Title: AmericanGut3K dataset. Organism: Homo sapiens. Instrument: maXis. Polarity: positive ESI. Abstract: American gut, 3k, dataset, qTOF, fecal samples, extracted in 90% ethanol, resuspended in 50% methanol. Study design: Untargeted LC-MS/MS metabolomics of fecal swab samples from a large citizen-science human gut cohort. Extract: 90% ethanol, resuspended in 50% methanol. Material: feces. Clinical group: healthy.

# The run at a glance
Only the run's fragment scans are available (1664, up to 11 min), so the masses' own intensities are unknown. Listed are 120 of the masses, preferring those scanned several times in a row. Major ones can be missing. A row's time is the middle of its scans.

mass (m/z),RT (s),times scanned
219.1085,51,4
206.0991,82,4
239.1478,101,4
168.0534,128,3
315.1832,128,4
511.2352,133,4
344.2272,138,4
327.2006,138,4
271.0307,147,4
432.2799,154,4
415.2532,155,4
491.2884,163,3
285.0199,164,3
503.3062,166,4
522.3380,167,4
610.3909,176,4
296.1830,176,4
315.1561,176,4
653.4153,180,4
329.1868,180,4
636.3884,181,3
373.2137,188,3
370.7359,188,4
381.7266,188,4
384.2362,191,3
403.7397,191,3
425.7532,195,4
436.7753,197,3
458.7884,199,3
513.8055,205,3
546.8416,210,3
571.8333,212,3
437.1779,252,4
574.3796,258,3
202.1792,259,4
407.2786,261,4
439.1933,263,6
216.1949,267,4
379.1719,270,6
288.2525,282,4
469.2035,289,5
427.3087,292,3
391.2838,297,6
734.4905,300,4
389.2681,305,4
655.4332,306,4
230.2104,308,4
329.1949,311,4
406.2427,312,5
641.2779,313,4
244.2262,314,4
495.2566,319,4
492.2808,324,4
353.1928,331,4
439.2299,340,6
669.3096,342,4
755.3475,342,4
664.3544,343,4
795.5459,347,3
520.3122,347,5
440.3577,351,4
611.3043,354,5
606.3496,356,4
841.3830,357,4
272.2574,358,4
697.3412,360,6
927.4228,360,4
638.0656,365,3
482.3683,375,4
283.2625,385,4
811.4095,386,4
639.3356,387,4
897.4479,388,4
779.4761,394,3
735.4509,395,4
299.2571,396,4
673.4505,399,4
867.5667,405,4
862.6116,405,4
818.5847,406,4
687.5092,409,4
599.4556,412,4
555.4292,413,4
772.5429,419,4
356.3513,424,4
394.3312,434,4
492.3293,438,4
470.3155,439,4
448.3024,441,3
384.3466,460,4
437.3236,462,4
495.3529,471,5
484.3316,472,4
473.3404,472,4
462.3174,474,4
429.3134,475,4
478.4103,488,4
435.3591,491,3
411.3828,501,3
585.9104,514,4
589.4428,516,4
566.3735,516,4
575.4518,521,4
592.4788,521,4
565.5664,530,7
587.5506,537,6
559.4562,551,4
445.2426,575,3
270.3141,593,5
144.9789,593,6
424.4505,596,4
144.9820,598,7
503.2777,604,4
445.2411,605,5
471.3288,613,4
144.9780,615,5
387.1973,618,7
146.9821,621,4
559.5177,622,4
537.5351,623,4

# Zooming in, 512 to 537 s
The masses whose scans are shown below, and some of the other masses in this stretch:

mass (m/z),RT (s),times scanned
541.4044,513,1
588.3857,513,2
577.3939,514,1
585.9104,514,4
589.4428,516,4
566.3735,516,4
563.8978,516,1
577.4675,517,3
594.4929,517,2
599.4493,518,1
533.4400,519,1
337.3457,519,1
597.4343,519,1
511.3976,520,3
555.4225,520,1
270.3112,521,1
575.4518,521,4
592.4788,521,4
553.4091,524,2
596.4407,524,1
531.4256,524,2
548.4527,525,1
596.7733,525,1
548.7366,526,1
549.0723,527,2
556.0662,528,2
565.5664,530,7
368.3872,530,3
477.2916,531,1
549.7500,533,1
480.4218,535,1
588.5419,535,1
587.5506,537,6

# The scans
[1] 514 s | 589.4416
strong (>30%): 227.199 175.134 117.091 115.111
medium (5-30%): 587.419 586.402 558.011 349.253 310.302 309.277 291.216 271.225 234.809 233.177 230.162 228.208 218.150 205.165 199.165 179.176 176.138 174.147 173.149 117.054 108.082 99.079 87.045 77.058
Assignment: Ion formula probably C36H61O6+. A better scan would help confirm this. (p = 0.68).
Peak formulas, by exact mass:
87.045 = C4H7O2+
115.111 = C7H15O+
117.054 = C5H9O3+
117.091 = C6H13O2+
227.199 = C14H27O2+
271.225 = C16H31O3+
291.216 = C15H31O5+
309.277 = C20H37O2+

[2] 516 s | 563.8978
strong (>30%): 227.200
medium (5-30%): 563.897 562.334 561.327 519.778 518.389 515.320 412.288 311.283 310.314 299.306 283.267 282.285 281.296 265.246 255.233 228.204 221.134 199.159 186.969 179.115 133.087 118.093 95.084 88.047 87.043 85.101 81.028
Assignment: Fragments with one fitting formula: 87.043 C4H7O2+, 85.101 C6H13+.

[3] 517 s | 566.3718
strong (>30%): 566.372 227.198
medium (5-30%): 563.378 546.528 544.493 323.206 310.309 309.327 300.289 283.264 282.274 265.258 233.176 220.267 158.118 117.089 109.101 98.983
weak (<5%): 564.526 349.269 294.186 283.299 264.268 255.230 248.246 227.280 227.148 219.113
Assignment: Fragments with one fitting formula: 158.118 C8H16NO2+, 109.101 C8H13+.

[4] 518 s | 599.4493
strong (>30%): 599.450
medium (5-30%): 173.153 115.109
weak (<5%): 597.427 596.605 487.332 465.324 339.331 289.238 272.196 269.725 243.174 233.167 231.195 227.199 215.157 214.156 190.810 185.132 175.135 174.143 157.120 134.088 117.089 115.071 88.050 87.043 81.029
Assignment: Ion formula probably C32H64NaO8+. A better scan would help confirm this. (p = 0.74).
Peak formulas, by exact mass:
87.043 = C4H7O2+
173.153 = C10H21O2+
185.132 = C14H17+
227.199 = C14H27O2+
231.195 = C13H27O3+
243.174 = C17H23O+
289.238 = C16H33O4+
599.450 = C32H64NaO8+ precursor

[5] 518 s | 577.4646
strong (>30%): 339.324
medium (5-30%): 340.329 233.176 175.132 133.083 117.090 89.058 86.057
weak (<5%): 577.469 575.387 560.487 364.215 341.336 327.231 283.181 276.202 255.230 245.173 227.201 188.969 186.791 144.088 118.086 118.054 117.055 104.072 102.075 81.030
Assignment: C32H65O8+; most likely C32H64O8 as [M+H]+. No structure assigned. (p = 0.88).
Peak formulas, by exact mass:
117.090 = C6H13O2+
175.132 = C9H19O3+
233.176 = C12H25O4+
339.324 = C22H43O2+
577.469 = C32H65O8+ precursor
Candidates for C32H64O8 [M+H]+, with the chance of each:
CCCCCCCCCCCCCCCCCC(=O)OCCCCOCCOCCOCCOCCOCCO: 11%
CCCCCCCCCCCCCCCCCCCC(=O)OCCOCCOCCOCCOCCOCCO (in silico): 10%
other: 79%

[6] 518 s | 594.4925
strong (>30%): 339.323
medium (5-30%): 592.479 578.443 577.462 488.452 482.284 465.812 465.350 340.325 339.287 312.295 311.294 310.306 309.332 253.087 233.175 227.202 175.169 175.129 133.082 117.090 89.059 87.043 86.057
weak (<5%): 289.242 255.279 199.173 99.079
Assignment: Comes out with scan 5, and together they fit one molecule, C32H64O8, as [M+H]+ there and [M+NH4]+ here. The ion is then C32H68NO8+.

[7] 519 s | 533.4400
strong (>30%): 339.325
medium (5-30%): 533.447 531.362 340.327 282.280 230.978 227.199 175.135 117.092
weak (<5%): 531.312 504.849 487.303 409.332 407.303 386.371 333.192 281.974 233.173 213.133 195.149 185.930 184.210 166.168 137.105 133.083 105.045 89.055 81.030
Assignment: C30H61O7+; most likely C30H60O7 as [M+H]+. No structure assigned. A better scan would help confirm this. (p = 0.77).
Peak formulas, by exact mass:
227.199 = C14H27O2+
339.325 = C22H43O2+ loss of C8H18O5
Candidates for C30H60O7 [M+H]+, with the chance of each:
CCCCCCCCCCCCCCCCCCCC(=O)OCCOCCOCCOCCOCCO (in silico): 16%
other: 84%

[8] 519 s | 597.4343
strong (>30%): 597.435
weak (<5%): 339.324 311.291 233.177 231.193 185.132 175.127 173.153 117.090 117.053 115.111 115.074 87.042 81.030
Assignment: Ion formula probably C32H62NaO8+. Another ion of the same compound would help confirm this.

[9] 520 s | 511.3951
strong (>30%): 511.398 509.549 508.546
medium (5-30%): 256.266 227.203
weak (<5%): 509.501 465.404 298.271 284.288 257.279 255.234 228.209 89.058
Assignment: Ion formula probably C28H56NaO6+. A better scan would help confirm this. Much of the strong signal is not assigned to this ion.

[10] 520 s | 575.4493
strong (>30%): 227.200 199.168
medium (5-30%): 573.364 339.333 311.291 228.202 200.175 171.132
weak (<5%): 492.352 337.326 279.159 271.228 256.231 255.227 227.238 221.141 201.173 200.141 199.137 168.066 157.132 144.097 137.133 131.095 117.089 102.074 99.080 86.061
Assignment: Ion formula probably C32H63O8+. A better scan would help confirm this. (p = 0.82).
Peak formulas, by exact mass:
199.168 = C12H23O2+
227.200 = C14H27O2+

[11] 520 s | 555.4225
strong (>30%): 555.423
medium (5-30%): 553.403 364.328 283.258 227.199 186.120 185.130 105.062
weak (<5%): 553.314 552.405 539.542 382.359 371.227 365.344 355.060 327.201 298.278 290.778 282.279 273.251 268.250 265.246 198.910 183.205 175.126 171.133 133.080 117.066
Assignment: Elutes with scan 7, and together they fit one molecule, C30H60O7, as [M+H]+ there and [M+Na]+ here. That would make the ion C30H60NaO7+.

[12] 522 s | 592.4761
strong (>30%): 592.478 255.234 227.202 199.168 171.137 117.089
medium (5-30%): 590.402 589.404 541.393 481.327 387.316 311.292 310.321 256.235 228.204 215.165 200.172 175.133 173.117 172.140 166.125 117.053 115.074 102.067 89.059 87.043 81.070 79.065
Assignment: Fragments with one fitting formula: 89.059 C4H9O2+, 87.043 C4H7O2+, 81.070 C6H9+.

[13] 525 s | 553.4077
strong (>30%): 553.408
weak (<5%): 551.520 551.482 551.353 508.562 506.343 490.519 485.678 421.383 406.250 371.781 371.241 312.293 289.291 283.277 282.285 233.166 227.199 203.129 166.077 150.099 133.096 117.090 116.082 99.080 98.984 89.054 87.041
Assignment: Ion formula probably C30H58NaO7+. Another ion of the same compound would help confirm this.

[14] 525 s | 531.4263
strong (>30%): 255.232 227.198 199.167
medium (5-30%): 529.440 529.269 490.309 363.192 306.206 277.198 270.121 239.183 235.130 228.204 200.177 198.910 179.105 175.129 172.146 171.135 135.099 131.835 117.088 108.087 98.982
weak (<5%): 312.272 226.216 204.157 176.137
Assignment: Ion formula probably C30H59O7+. A better scan would help confirm this. Much of the strong signal is not assigned to this ion.

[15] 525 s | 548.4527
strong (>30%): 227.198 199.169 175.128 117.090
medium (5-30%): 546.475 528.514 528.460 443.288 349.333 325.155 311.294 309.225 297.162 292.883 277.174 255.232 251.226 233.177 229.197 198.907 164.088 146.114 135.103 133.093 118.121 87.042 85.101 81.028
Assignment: Ion formula probably C30H62NO7+. A better scan would help confirm this.

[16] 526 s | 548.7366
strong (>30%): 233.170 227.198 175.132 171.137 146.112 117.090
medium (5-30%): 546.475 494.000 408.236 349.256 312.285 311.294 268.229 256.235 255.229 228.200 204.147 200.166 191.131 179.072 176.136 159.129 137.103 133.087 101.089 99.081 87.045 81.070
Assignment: Fragments with one fitting formula: 133.087 C6H13O3+, 99.081 C6H11O+, 81.070 C6H9+.

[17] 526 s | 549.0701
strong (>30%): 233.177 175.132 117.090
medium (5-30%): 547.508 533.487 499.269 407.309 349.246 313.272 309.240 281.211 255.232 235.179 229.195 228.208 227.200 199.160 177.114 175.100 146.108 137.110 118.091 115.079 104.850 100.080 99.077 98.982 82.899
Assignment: No annotation.

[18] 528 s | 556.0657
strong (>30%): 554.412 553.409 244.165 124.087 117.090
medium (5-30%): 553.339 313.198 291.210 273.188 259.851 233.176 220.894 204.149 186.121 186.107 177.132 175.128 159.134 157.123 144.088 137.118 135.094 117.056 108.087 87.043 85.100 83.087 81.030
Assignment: Fragments with one fitting formula: 157.123 C9H17O2+, 87.043 C4H7O2+, 85.100 C6H13+.

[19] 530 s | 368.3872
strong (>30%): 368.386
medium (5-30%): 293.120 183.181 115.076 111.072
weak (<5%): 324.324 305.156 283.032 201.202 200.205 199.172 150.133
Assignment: Ion formula probably C24H50NO+. A better scan would help confirm this.

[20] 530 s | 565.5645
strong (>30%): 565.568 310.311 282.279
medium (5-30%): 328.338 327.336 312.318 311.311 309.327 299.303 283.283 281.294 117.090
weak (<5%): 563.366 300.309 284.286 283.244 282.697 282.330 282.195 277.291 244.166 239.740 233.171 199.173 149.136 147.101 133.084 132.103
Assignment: [M+H]+ of C36H72N2O2; probably N-[2-(hexadecanoylamino)ethyl]octadecanamide, CCCCCCCCCCCCCCCCCC(=O)NCCNC(=O)CCCCCCCCCCCCCCC or a near isomer. (p = 0.73). Class: Fatty Acyls. A better scan would help confirm this.
Peak formulas, by exact mass:
117.090 = C6H13O2+
281.294 = C18H37N2+
282.279 = C18H36NO+
309.327 = C20H41N2+
310.311 = C20H40NO+
327.336 = C20H43N2O+
565.568 = C36H73N2O2+ precursor

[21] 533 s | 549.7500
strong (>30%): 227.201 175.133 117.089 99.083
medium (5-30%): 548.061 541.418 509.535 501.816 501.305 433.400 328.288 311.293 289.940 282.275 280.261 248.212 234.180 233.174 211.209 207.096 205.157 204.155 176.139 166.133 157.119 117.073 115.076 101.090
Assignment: Fragments with one fitting formula: 115.076 C6H11O2+.

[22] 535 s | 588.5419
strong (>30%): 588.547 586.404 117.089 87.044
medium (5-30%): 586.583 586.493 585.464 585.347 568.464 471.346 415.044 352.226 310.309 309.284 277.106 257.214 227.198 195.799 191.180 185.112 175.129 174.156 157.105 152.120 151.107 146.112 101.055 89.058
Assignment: Fragments with one fitting formula: 151.107 C5H15N2O3+, 87.044 C4H7O2+.

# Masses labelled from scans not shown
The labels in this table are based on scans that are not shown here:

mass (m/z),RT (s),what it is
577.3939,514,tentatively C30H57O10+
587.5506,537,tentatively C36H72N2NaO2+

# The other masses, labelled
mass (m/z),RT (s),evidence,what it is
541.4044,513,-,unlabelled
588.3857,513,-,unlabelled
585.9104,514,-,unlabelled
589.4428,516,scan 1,tentatively C36H61O6+
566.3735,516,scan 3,unlabelled
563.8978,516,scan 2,unlabelled
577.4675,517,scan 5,probably C32H64O8 [M+H]+
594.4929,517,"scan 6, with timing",probably [M+NH4]+ of the molecule that gives 577.4675 (C32H64O8)
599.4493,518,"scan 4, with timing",probably [M+Na]+ of the molecule that gives 577.4675 (C32H64O8)
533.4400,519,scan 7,probably C30H60O7 [M+H]+
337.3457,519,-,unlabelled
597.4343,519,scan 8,tentatively C32H62NaO8+
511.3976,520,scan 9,tentatively C28H56NaO6+ (the spectrum may be mixed)
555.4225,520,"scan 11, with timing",probably [M+Na]+ of the molecule that gives 533.4400 (C30H60O7)
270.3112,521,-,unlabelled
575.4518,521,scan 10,tentatively C32H63O8+
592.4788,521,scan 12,unlabelled
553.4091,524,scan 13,tentatively C30H58NaO7+
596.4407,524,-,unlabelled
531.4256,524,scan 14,tentatively C30H59O7+ (the spectrum may be mixed)
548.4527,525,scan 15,tentatively C30H62NO7+
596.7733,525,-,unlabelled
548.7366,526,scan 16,unlabelled
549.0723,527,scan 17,unlabelled
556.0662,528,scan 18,unlabelled
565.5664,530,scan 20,"likely N-[2-(hexadecanoylamino)ethyl]octadecanamide or an isomer, C36H72N2O2 [M+H]+, usually a lab contaminant"
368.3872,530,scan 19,tentatively C24H50NO+
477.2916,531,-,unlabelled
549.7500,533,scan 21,unlabelled
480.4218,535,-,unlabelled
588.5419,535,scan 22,unlabelled

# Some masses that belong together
- At 517 s, 3 masses probably come from one molecule, C32H64O8: 577.4675 [M+H]+, 599.4493 [M+Na]+ and 594.4929 [M+NH4]+.
- At 519 s, 2 masses probably come from one molecule, C30H60O7: 533.4400 [M+H]+ and 555.4225 [M+Na]+.